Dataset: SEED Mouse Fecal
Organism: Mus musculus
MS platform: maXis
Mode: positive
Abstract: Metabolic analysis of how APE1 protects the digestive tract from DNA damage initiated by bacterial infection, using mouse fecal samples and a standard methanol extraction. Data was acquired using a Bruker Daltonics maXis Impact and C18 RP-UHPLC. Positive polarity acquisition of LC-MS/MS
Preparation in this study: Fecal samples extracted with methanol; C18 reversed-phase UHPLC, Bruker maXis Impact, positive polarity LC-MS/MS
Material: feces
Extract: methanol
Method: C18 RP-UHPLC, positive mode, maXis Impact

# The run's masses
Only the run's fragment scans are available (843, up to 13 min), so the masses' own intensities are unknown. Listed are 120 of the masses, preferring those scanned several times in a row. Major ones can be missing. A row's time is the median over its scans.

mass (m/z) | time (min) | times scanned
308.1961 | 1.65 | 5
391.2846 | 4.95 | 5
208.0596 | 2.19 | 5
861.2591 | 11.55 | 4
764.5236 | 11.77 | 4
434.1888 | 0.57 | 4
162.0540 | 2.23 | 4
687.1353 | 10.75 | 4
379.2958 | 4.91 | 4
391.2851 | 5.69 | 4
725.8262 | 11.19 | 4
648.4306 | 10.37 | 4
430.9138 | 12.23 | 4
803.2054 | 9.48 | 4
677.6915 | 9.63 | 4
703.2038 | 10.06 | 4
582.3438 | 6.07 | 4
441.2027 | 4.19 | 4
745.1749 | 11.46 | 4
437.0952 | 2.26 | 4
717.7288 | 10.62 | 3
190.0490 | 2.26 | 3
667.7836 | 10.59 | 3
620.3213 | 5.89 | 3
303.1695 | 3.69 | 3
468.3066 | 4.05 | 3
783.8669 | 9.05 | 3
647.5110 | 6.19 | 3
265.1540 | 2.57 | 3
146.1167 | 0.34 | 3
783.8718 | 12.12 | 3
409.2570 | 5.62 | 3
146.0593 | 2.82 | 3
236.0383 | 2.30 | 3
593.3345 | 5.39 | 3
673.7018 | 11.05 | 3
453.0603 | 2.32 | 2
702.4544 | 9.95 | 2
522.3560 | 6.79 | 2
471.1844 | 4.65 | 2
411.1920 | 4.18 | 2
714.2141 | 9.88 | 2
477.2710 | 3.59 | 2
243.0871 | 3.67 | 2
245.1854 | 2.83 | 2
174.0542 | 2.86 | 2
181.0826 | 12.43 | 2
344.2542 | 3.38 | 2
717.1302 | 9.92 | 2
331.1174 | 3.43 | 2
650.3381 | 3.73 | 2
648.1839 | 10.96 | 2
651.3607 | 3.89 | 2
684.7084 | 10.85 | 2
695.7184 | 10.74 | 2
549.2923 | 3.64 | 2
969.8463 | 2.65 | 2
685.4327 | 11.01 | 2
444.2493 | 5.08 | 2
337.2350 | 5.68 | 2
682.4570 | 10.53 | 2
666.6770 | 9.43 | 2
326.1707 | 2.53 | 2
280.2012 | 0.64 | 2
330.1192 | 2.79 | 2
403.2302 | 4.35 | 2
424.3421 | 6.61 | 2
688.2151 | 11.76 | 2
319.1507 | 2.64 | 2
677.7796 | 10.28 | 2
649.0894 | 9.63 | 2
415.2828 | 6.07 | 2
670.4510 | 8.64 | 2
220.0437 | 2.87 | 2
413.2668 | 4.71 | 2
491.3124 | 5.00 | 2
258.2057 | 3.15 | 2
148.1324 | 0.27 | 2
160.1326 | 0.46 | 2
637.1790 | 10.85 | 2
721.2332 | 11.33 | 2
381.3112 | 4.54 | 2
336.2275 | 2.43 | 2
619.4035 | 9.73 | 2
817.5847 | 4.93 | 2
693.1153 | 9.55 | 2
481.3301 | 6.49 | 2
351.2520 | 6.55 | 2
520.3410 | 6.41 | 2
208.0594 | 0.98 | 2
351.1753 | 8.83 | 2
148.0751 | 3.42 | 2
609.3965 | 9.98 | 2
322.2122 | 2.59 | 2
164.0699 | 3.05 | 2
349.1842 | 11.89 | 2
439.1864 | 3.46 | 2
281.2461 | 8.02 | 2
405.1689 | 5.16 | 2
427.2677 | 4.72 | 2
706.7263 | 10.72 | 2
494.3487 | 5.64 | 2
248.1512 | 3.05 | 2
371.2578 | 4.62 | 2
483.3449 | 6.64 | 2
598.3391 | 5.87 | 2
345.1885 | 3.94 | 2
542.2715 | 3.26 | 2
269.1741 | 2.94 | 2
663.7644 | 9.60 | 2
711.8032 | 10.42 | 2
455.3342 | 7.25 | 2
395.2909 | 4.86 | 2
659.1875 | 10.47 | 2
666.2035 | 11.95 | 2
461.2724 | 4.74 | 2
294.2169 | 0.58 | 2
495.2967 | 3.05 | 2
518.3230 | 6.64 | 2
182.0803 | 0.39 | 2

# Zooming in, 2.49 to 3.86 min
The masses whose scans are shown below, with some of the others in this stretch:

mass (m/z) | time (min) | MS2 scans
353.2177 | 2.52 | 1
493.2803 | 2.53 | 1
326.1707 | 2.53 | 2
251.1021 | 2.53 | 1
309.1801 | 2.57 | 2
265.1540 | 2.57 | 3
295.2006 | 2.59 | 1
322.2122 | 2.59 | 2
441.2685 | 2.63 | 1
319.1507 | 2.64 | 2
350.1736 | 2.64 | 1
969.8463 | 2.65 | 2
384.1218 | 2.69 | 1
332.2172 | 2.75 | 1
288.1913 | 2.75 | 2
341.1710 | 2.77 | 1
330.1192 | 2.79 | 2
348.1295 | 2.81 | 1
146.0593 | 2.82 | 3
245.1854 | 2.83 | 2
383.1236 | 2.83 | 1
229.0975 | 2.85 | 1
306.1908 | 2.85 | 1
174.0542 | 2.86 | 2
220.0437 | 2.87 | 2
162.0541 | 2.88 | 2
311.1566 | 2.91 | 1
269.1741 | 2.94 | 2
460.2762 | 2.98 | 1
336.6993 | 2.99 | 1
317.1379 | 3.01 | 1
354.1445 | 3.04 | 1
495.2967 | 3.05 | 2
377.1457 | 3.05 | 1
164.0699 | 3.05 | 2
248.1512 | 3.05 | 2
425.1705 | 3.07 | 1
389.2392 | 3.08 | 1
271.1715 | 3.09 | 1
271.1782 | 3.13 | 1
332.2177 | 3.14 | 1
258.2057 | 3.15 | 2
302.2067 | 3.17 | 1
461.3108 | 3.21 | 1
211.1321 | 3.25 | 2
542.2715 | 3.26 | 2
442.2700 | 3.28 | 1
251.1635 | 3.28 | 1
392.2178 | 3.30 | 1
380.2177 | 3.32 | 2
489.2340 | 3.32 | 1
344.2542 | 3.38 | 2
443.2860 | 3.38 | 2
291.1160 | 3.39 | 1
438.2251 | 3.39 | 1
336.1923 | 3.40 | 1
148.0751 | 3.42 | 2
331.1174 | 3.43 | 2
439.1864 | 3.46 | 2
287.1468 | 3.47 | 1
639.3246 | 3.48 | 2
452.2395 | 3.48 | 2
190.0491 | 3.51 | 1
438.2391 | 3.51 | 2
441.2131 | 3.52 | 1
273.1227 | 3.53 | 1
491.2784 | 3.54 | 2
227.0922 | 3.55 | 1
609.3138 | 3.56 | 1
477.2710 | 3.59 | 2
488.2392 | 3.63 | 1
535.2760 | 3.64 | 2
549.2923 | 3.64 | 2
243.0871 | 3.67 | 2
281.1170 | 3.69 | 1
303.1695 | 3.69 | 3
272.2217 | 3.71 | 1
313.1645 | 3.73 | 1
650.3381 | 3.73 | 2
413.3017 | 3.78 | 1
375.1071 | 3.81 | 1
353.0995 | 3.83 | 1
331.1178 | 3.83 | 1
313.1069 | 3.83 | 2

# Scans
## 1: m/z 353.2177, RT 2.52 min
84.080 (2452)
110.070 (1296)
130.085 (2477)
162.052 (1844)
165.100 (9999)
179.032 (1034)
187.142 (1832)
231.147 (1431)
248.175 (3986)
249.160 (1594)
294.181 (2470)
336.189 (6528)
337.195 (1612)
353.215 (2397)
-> Ion formula probably C17H29N4O4+. This scan alone may not settle the call. Confidence 0.78.
Peak formulas, by exact mass:
84.080 = C5H10N+
110.070 = C5H8N3+
130.085 = C6H12NO2+
162.052 = C4H8N3O4+
165.100 = C9H13N2O+
187.142 = C9H19N2O2+
231.147 = C14H19N2O+
248.175 = C14H22N3O+
249.160 = C14H21N2O2+
294.181 = C15H24N3O3+ (C2H5NO lost)
336.189 = C17H26N3O4+ (NH3 lost)
353.215 = C17H29N4O4+ (precursor)

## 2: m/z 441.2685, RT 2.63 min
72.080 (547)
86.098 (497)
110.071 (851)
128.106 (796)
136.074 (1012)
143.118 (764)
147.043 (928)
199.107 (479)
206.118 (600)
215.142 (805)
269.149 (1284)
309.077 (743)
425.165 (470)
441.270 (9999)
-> Ion formula probably C21H37N4O6+. This ion alone may not settle the call. Confidence 0.57.
Peak formulas, by exact mass:
72.080 = C4H10N+
86.098 = C5H12N+
110.071 = C5H8N3+
128.106 = C7H14NO+
136.074 = C8H10NO+
143.118 = C7H15N2O+
147.043 = C9H7O2+
199.107 = C9H15N2O3+
206.118 = C12H16NO2+
215.142 = C15H19O+
269.149 = C13H21N2O4+
441.270 = C21H37N4O6+ (precursor)

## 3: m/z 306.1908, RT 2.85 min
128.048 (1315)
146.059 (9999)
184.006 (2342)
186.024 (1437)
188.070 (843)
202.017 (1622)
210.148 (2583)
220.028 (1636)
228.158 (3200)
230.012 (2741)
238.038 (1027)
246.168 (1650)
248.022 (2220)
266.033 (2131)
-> C14H28NO6+; most likely C14H27NO6 as [M+H]+. No structure assigned. This scan alone may not settle the call. Confidence 0.90.
Peak formulas, by exact mass:
128.048 = C9H6N+
146.059 = C9H8NO+
210.148 = C12H20NO2+
228.158 = C12H22NO3+ (C2H6O3 lost)
246.168 = C12H24NO4+ (C2H4O2 lost)

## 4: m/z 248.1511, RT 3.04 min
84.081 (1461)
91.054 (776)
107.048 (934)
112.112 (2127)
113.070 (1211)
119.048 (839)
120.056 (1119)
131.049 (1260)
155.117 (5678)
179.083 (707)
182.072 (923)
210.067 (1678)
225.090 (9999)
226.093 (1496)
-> Fragments with one fitting formula: 112.112 C7H14N+, 84.081 C5H10N+. No confident formula. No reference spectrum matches.

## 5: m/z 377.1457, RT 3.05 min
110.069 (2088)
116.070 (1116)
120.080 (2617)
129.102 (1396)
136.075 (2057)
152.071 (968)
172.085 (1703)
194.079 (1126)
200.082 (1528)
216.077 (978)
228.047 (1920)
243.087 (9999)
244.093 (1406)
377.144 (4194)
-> Likely Riboflavin, Cc1cc2nc3c(=O)[nH]c(=O)nc-3n(CC(O)C(O)C(O)CO)c2cc1C (C17H20N4O6, [M+H]+). Confidence 0.77. Likely class: Pteridines and derivatives.
Peak formulas, by exact mass:
110.069 = C5H8N3+
116.070 = C5H10NO2+
120.080 = C8H10N+
129.102 = C6H13N2O+
136.075 = C8H10NO+
152.071 = C8H10NO2+
172.085 = C10H10N3+
200.082 = C11H10N3O+
216.077 = C11H10N3O2+
377.144 = C17H21N4O6+ (precursor)
Chance of each structure for C17H20N4O6 [M+H]+:
Riboflavin, Cc1cc2nc3c(=O)[nH]c(=O)nc-3n(CC(O)C(O)C(O)CO)c2cc1C (77%)
Cc1cc2nc3[nH]c(=O)n(CC(O)C(O)C(O)CO)c(=O)c3nc2cc1C (6%)
Cc1cc2nc(-c3nnco3)c(=O)n(CC(O)C(O)C(O)CO)c2cc1C (6%)
something else (11%)

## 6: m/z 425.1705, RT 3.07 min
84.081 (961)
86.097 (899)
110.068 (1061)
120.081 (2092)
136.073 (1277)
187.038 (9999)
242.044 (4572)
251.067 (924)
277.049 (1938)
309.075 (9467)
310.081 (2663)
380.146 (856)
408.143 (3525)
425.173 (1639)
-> Precursor loses NH3 to 408.143. Tentative formulas, best first: C23H25N2O6+, score 0.63; C15H29N4O8S+, score 0.24. If right, neutral C23H24N2O6, [M+H]+. Assuming C23H25N2O6+: peaks explained: 408.143 C23H22NO6+, 380.146 C22H22NO5+, 309.075 C18H13O5+, 277.049 C17H9O4+, 242.044 C13H8NO4+, 187.038 C11H7O3+, 136.073 C8H10NO+, 120.081 C8H10N+, 86.097 C5H12N+, 84.081 C5H10N+. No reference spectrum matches.

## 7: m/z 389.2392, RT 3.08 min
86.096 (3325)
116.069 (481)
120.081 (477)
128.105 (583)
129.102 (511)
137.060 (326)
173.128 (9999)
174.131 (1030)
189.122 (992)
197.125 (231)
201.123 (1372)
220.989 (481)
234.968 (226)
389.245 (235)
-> Ion formula probably C17H33N4O6+. Confidence 0.69.
Peak formulas, by exact mass:
86.096 = C5H12N+
120.081 = C8H10N+
128.105 = C7H14NO+
129.102 = C6H13N2O+
173.128 = C8H17N2O2+
189.122 = C8H17N2O3+
201.123 = C9H17N2O3+

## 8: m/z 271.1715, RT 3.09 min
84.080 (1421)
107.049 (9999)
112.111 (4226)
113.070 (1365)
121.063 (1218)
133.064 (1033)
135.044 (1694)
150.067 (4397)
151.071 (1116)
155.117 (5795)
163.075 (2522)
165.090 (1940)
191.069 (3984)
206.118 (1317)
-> Fragments with one fitting formula: 112.111 C7H14N+, 84.080 C5H10N+. No confident formula. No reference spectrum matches.

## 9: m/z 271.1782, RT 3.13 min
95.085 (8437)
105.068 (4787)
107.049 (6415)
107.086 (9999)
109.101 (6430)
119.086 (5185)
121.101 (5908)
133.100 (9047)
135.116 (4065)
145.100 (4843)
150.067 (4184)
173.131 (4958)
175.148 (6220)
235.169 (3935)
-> Fragments with one fitting formula: 121.101 C9H13+, 119.086 C9H11+, 107.086 C8H11+. No confident formula. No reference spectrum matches.

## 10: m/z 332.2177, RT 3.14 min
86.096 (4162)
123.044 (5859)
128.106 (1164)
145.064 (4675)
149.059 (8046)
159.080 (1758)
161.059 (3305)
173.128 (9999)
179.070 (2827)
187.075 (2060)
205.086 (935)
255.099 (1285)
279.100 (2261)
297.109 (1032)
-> C15H30N3O5+; most likely C15H29N3O5 as [M+H]+. No structure assigned. This scan alone may not settle the call. Confidence 0.90.
Peak formulas, by exact mass:
86.096 = C5H12N+
128.106 = C7H14NO+
145.064 = C10H9O+
149.059 = C9H9O2+
159.080 = C11H11O+
161.059 = C10H9O2+
173.128 = C8H17N2O2+
179.070 = C10H11O3+

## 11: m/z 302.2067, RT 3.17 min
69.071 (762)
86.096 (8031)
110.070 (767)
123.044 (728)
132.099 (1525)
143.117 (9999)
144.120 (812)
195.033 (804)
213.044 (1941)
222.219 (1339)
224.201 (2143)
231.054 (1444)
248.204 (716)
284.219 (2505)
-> C14H28N3O4+; most likely C14H27N3O4 as [M+H]+. No structure assigned. This scan alone may not settle the call. Confidence 0.93.
Peak formulas, by exact mass:
69.071 = C5H9+
86.096 = C5H12N+
110.070 = C5H8N3+
143.117 = C7H15N2O+

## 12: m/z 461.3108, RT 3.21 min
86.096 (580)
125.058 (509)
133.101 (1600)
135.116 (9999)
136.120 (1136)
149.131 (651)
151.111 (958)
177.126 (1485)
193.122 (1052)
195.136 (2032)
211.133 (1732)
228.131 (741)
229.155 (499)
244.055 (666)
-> Ion formula probably C24H45O8+. This scan alone may not settle the call. Confidence 0.70.
Peak formulas, by exact mass:
125.058 = C7H9O2+
133.101 = C10H13+
135.116 = C10H15+
149.131 = C11H17+
151.111 = C10H15O+
177.126 = C12H17O+
193.122 = C12H17O2+
195.136 = C12H19O2+
211.133 = C12H19O3+

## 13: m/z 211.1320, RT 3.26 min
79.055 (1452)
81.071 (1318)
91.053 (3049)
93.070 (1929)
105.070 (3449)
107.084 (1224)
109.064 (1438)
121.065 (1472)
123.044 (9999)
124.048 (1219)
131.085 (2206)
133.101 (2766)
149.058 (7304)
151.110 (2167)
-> C12H19O3+; most likely C12H18O3 as [M+H]+. No structure assigned. Confidence 0.89.
Peak formulas, by exact mass:
79.055 = C6H7+
81.071 = C6H9+
91.053 = C7H7+
93.070 = C7H9+
105.070 = C8H9+
107.084 = C8H11+
109.064 = C7H9O+
121.065 = C8H9O+ (C4H10O2 lost)
131.085 = C10H11+
133.101 = C10H13+ (C2H6O3 lost)
149.058 = C9H9O2+
151.110 = C10H15O+ (C2H4O2 lost)

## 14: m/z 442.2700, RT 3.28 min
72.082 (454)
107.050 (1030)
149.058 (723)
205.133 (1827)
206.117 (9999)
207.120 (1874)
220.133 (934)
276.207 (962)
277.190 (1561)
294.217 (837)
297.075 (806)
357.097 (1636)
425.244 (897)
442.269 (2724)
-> Ion formula probably C25H36N3O4+. Confidence 0.67.
Peak formulas, by exact mass:
72.082 = C4H10N+
107.050 = C7H7O+
149.058 = C9H9O2+
205.133 = C12H17N2O+
206.117 = C12H16NO2+
220.133 = C13H18NO2+
276.207 = C16H26N3O+
277.190 = C16H25N2O2+
294.217 = C16H28N3O2+
425.244 = C25H33N2O4+ (NH3 lost)
442.269 = C25H36N3O4+ (precursor)
Chance of each structure for C25H35N3O4 [M+H]+:
NCCCCN(CCCNC(=O)CCc1ccc(O)cc1)C(=O)CCc1ccc(O)cc1 (in silico) (12%)
O=C(CCc1ccc(O)cc1)NCCCCNCCCNC(=O)CCc1ccc(O)cc1 (in silico) (3%)
something else (85%)

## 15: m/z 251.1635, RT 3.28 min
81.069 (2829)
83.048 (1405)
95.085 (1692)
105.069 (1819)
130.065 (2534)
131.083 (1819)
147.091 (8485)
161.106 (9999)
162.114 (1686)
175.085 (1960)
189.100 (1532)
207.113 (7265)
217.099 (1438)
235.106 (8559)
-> Ion formula probably C15H23O3+. This spectrum alone may not be enough to confirm it. Much of the strong signal is not assigned to this ion.

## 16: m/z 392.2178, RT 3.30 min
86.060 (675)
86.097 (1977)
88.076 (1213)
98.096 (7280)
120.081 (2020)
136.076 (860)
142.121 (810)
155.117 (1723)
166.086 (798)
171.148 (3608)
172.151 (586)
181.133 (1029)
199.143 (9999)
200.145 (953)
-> Ion formula probably C20H30N3O5+. Confidence 0.62.
Peak formulas, by exact mass:
86.060 = C4H8NO+
86.097 = C5H12N+
88.076 = C4H10NO+
98.096 = C6H12N+
120.081 = C8H10N+
136.076 = C8H10NO+
142.121 = C8H16NO+
155.117 = C8H15N2O+
166.086 = C9H12NO2+
171.148 = C9H19N2O+
181.133 = C10H17N2O+
199.143 = C10H19N2O2+

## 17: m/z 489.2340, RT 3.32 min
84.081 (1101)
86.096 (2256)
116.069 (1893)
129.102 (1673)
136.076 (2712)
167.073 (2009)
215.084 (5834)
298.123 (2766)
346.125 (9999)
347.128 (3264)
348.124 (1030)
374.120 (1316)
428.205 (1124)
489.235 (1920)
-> Fragments with one fitting formula: 116.069 C5H10NO2+, 86.096 C5H12N+, 84.081 C5H10N+. Possible markers: 86.096 (leucine or isoleucine immonium). No confident formula. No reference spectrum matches.

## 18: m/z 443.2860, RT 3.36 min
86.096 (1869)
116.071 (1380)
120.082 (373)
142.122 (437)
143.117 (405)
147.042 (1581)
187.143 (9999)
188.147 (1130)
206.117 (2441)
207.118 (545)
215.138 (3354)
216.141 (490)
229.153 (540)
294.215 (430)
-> Ion formula probably C21H39N4O6+. Confidence 0.69.
Peak formulas, by exact mass:
86.096 = C5H12N+
116.071 = C5H10NO2+
142.122 = C8H16NO+
143.117 = C7H15N2O+
147.042 = C9H7O2+
187.143 = C9H19N2O2+
206.117 = C12H16NO2+
215.138 = C10H19N2O3+
229.153 = C11H21N2O3+
294.215 = C16H28N3O2+

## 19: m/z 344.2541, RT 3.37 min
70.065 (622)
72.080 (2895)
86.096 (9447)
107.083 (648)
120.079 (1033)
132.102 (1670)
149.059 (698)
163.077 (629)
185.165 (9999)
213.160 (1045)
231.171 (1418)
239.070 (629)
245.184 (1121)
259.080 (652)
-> C17H34N3O4+; most likely C17H33N3O4 as [M+H]+. No structure assigned. Confidence 0.94. Likely class: Polypeptides.
Peak formulas, by exact mass:
70.065 = C4H8N+
72.080 = C4H10N+
86.096 = C5H12N+
107.083 = C3H11N2O2+
120.079 = C8H10N+
132.102 = C6H14NO2+
149.059 = C9H9O2+
185.165 = C10H21N2O+
213.160 = C11H21N2O2+
245.184 = C12H25N2O3+ (C5H9NO lost)
Chance of each structure for C17H33N3O4 [M+H]+:
Val-Ile-Ile, CCC(C)C(NC(=O)C(NC(=O)C(N)C(C)C)C(C)CC)C(=O)O (6%)
Val-Ile-Leu, CCC(C)C(NC(=O)C(N)C(C)C)C(=O)NC(CC(C)C)C(=O)O (4%)
Val-Leu-Ile, CCC(C)C(NC(=O)C(CC(C)C)NC(=O)C(N)C(C)C)C(=O)O (3%)
something else (87%)

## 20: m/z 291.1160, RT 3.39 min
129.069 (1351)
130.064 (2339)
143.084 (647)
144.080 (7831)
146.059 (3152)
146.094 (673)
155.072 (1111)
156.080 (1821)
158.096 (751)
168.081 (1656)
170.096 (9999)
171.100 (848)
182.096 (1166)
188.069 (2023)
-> C15H19N2O2S+; most likely C15H18N2O2S as [M+H]+. No structure assigned. Confidence 0.86.
Peak formulas, by exact mass:
129.069 = C10H9+
130.064 = C9H8N+
143.084 = C11H11+
144.080 = C10H10N+
146.059 = C9H8NO+
146.094 = C10H12N+
156.080 = C11H10N+
158.096 = C11H12N+
168.081 = C12H10N+
170.096 = C12H12N+
182.096 = C13H12N+
188.069 = C11H10NO2+
Chance of each structure for C15H18N2O2S [M+H]+:
CSCCC1NC(C(=O)O)Cc2c1[nH]c1ccccc21 (in silico) (18%)
something else (82%)

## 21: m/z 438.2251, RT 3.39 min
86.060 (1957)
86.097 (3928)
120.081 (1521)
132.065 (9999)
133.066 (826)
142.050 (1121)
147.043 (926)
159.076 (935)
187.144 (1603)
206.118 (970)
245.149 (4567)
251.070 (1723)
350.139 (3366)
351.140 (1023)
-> Fragments with one fitting formula: 132.065 C5H10NO3+, 120.081 C8H10N+, 86.097 C5H12N+, 86.060 C4H8NO+. Possible markers: 120.081 (phenylalanine immonium), 86.097 (leucine or isoleucine immonium). No confident formula. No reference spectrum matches.

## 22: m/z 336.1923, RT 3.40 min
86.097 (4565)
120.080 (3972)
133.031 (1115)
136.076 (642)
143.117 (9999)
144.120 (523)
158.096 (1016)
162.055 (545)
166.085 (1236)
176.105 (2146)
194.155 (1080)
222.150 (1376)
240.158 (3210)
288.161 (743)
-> C17H26N3O4+; most likely C17H25N3O4 as [M+H]+. No structure assigned. Confidence 0.87.
Peak formulas, by exact mass:
86.097 = C5H12N+
120.080 = C8H10N+
136.076 = C8H10NO+
143.117 = C7H15N2O+
158.096 = C11H12N+
162.055 = C9H8NO2+
166.085 = C9H12NO2+
176.105 = C11H14NO+
194.155 = C12H20NO+
222.150 = C13H20NO2+
240.158 = C13H22NO3+ (C4H4N2O lost)
Chance of each structure for C17H25N3O4 [M+H]+:
Gly-Leu-Phe, CC(C)CC(NC(=O)CN)C(=O)NC(Cc1ccccc1)C(=O)O (8%)
Leu-Gly-Phe, CC(C)CC(N)C(=O)NCC(=O)NC(Cc1ccccc1)C(=O)O (7%)
something else (85%)

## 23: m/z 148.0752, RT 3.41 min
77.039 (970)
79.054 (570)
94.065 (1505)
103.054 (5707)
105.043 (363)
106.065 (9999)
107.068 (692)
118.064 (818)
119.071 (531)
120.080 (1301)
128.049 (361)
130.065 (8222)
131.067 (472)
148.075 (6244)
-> Likely O=C1CCc2ccccc2N1 (C9H9NO, [M+H]+). Confidence 0.82. Likely class: Quinolines and derivatives.
Peak formulas, by exact mass:
77.039 = C6H5+ phenyl
79.054 = C6H7+ (C3H3NO lost)
94.065 = C6H8N+ (C3H2O lost)
103.054 = C8H7+ (CH3NO lost)
106.065 = C7H8N+ (C2H2O lost)
118.064 = C8H8N+ (CH2O lost)
120.080 = C8H10N+ (CO lost)
130.065 = C9H8N+ (H2O lost)
148.075 = C9H10NO+ (precursor)
Chance of each structure for C9H9NO [M+H]+:
O=C1CCc2ccccc2N1 (82%)
something else (18%)

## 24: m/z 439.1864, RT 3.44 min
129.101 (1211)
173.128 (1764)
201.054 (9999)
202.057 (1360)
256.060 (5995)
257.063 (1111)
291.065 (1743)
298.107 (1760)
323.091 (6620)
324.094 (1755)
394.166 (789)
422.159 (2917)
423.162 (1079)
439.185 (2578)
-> C24H27N2O6+; most likely C24H26N2O6 as [M+H]+. No structure assigned. Confidence 0.84.
Peak formulas, by exact mass:
129.101 = C6H13N2O+
173.128 = C8H17N2O2+
201.054 = C12H9O3+
256.060 = C14H10NO4+
291.065 = C18H11O4+
298.107 = C17H16NO4+
323.091 = C19H15O5+
394.166 = C23H24NO5+ (CH3NO lost)
422.159 = C24H24NO6+ (NH3 lost)
439.185 = C24H27N2O6+ (precursor)

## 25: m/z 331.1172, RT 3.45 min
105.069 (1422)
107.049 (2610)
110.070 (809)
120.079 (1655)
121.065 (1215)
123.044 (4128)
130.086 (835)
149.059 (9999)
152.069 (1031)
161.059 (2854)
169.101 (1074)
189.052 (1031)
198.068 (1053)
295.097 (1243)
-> Precursor loses 2 H2O to 295.097. No confident formula. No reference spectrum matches.

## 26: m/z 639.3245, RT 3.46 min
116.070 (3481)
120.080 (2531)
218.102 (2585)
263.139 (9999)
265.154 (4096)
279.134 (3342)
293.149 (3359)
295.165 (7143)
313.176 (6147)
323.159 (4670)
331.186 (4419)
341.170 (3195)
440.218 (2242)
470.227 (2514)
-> C30H47N4O11+; most likely C30H46N4O11 as [M+H]+. No structure assigned. Confidence 0.88. Likely class: Carboxylic acids and derivatives. This scan alone may not settle the call.
Peak formulas, by exact mass:
116.070 = C5H10NO2+
120.080 = C8H10N+
218.102 = C9H16NO5+
263.139 = C14H19N2O3+
265.154 = C14H21N2O3+
279.134 = C14H19N2O4+
293.149 = C15H21N2O4+
323.159 = C16H23N2O5+
Chance of each structure for C30H46N4O11 [M+H]+:
CC(C)CC(NC(=O)C(NCC(=O)C(O)C(O)C(O)CO)C(C)O)C(=O)NC(Cc1ccccc1)C(=O)N1CCCC1C(=O)O (in silico) (15%)
something else (85%)

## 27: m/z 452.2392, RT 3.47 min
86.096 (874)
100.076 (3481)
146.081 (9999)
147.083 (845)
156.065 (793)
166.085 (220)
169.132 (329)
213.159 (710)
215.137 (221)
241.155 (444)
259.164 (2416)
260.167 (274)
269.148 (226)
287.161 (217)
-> C22H34N3O7+; most likely C22H33N3O7 as [M+H]+. No structure assigned. Confidence 0.89. Likely class: Carboxylic acids and derivatives.
Peak formulas, by exact mass:
86.096 = C5H12N+
100.076 = C5H10NO+
146.081 = C6H12NO3+
156.065 = C7H10NO3+
213.159 = C11H21N2O2+
241.155 = C12H21N2O3+
259.164 = C12H23N2O4+

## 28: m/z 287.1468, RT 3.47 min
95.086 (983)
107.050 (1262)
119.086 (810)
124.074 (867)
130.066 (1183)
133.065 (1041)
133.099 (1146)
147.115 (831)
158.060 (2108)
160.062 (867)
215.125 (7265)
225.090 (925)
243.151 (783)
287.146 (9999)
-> Fragments with one fitting formula: 95.086 C7H11+. No confident formula. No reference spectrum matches.

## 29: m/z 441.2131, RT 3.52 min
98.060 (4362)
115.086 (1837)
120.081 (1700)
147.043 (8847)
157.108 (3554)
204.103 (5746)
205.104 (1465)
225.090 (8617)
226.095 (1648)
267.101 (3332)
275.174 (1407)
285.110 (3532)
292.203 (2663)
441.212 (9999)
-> Fragments with one fitting formula: 120.081 C8H10N+, 115.086 C5H11N2O+. Possible markers: 120.081 (phenylalanine immonium). Tentative formulas, best first: C23H29N4O5+, score 0.11. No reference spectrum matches.

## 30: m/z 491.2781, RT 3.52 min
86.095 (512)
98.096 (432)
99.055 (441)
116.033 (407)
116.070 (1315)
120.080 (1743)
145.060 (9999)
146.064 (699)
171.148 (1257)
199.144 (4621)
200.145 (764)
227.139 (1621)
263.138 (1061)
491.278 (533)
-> Fragments with one fitting formula: 116.070 C5H10NO2+, 86.095 C5H12N+. No confident formula. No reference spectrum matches.

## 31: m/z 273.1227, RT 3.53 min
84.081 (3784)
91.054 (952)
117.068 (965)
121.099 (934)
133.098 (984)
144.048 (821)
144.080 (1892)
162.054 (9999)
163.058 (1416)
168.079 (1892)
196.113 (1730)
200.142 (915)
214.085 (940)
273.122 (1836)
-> Precursor loses C5H7NO3 to 144.080. Tentative formulas, best first: C15H17N2O3+, score 0.66. If right, neutral C15H16N2O3, [M+H]+. Assuming C15H17N2O3+: assigned product ions: 214.085 C13H12NO2+, 196.113 C14H14N+, 168.079 C12H10N+, 162.054 C9H8NO2+, 144.080 C10H10N+, 121.099 C9H13+, 117.068 C9H9+, 91.054 C7H7+, 84.081 C5H10N+. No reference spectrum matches.

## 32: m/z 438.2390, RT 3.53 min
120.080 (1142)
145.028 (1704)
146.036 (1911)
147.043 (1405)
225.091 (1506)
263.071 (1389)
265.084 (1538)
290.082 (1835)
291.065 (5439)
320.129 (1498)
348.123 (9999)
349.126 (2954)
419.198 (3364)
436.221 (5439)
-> Composition C25H32N3O4+; not identified further. This scan alone may not settle the call. Much of the strong signal is not assigned to this ion.

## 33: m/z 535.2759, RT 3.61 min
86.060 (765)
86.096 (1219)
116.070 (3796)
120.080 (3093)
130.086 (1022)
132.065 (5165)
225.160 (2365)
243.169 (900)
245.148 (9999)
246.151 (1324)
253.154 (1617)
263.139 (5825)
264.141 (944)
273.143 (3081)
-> Ion formula probably C26H39N4O8+. Confidence 0.89. Likely class: Polypeptides. This scan alone may not settle the call.
Peak formulas, by exact mass:
86.060 = C4H8NO+
86.096 = C5H12N+
116.070 = C5H10NO2+
120.080 = C8H10N+
130.086 = C6H12NO2+
132.065 = C5H10NO3+
225.160 = C12H21N2O2+
243.169 = C12H23N2O3+
245.148 = C11H21N2O4+
253.154 = C13H21N2O3+
263.139 = C14H19N2O3+
273.143 = C12H21N2O5+

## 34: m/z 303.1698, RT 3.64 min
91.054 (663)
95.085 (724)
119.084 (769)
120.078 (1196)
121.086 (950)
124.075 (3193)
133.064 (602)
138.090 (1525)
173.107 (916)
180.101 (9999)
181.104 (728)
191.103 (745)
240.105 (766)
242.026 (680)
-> C17H23N2O3+; most likely C17H22N2O3 as [M+H]+. No structure assigned. This scan alone may not settle the call. Confidence 0.78.
Peak formulas, by exact mass:
91.054 = C7H7+
95.085 = C7H11+
119.084 = C9H11+
121.086 = C5H13O3+
124.075 = C7H10NO+
133.064 = C9H9O+
138.090 = C8H12NO+
173.107 = C11H13N2+
180.101 = C10H14NO2+

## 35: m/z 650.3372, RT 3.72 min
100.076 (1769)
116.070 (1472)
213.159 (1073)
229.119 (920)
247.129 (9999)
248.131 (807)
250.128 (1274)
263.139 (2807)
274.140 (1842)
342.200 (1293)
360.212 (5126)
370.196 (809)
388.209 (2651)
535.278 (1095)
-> C31H48N5O10+; most likely C31H47N5O10 as [M+H]+. No structure assigned. Confidence 0.80. Likely class: Carboxylic acids and derivatives.
Peak formulas, by exact mass:
100.076 = C5H10NO+
116.070 = C5H10NO2+
213.159 = C11H21N2O2+
229.119 = C10H17N2O4+
247.129 = C10H19N2O5+
263.139 = C14H19N2O3+
535.278 = C26H39N4O8+

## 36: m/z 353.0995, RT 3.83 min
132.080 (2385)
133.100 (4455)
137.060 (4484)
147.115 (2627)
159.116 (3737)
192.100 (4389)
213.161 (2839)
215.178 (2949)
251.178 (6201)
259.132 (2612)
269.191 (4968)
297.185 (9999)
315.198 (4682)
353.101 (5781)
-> Composition C18H18NaO6+; not identified further. This ion alone may not settle the call.

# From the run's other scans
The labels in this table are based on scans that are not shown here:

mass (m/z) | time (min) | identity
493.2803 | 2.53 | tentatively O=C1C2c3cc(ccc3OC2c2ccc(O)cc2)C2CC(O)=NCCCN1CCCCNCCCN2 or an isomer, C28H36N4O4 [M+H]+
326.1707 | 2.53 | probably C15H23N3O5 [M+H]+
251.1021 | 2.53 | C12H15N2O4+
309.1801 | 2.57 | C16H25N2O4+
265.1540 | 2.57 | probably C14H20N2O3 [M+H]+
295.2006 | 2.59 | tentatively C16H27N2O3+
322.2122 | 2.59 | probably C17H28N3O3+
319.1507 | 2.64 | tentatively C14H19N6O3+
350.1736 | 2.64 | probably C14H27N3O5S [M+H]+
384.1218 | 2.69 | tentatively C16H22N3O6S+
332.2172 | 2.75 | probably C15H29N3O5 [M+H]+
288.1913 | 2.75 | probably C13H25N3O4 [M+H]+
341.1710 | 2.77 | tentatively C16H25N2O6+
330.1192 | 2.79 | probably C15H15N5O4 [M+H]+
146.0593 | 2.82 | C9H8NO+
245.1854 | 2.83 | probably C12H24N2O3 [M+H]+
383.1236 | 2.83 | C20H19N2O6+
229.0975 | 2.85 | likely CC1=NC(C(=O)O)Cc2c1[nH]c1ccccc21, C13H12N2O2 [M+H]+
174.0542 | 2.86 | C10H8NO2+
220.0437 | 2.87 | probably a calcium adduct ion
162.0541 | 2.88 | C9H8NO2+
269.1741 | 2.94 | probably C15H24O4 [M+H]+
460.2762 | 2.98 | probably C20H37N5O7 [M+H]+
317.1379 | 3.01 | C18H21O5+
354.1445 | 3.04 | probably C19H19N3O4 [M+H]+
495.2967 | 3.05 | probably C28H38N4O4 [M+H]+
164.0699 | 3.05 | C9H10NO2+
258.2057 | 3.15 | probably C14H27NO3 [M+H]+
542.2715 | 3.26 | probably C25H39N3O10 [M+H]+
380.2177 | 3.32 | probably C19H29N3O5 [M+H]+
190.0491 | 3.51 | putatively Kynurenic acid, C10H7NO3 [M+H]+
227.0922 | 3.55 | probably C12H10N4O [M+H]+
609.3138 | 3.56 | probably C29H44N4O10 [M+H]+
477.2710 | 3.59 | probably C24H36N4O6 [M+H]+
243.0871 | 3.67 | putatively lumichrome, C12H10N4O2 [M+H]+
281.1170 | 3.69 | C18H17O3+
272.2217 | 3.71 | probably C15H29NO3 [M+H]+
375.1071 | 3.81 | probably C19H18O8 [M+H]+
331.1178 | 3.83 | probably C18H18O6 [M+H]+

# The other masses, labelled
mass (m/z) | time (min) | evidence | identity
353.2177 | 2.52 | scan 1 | tentatively C17H29N4O4+
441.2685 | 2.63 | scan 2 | tentatively C21H37N4O6+
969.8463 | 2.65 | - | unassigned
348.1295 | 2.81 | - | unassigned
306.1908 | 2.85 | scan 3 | probably C14H27NO6 [M+H]+
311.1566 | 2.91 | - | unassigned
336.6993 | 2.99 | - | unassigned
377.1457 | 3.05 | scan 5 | likely Riboflavin, C17H20N4O6 [M+H]+
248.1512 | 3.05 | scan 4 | unassigned
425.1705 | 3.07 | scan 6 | unassigned
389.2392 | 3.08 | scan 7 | tentatively C17H33N4O6+
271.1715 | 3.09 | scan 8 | unassigned
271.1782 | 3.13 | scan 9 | unassigned
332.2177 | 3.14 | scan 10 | probably C15H29N3O5 [M+H]+
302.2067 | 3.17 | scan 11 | probably C14H27N3O4 [M+H]+
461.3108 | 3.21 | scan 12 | tentatively C24H45O8+
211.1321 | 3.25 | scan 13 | probably C12H18O3 [M+H]+
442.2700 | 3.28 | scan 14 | tentatively C25H36N3O4+
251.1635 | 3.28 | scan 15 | tentatively C15H23O3+ (the spectrum may be mixed)
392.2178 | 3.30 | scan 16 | tentatively C20H30N3O5+
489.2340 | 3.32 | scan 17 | unassigned
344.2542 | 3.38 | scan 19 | probably C17H33N3O4 [M+H]+
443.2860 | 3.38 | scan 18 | tentatively C21H39N4O6+
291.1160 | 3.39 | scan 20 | probably C15H18N2O2S [M+H]+
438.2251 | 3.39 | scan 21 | unassigned
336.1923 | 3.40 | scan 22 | probably C17H25N3O4 [M+H]+
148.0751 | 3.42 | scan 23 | likely O=C1CCc2ccccc2N1, C9H9NO [M+H]+
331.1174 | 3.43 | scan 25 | unassigned
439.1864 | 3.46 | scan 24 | probably C24H26N2O6 [M+H]+
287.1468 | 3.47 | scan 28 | unassigned
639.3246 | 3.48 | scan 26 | probably C30H46N4O11 [M+H]+
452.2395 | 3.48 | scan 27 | probably C22H33N3O7 [M+H]+
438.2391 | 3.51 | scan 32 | probably C25H32N3O4+ (the spectrum may be mixed)
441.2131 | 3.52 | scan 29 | unassigned
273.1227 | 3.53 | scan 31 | unassigned
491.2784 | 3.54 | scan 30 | unassigned
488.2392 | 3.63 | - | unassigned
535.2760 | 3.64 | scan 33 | tentatively C26H39N4O8+
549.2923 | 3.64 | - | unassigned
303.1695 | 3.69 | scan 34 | probably C17H22N2O3 [M+H]+
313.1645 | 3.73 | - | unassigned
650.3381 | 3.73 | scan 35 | probably C31H47N5O10 [M+H]+
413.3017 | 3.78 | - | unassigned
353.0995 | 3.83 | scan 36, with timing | probably [M+Na]+ of the molecule that gives 331.1178 (C18H18O6)
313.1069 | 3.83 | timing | probably [M+H-H2O]+ of the molecule that gives 331.1178 (C18H18O6)

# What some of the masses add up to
- At 3.83 min, 3 masses probably come from one molecule, C18H18O6: 331.1178 [M+H]+, 353.0995 [M+Na]+ and 313.1069 [M+H-H2O]+.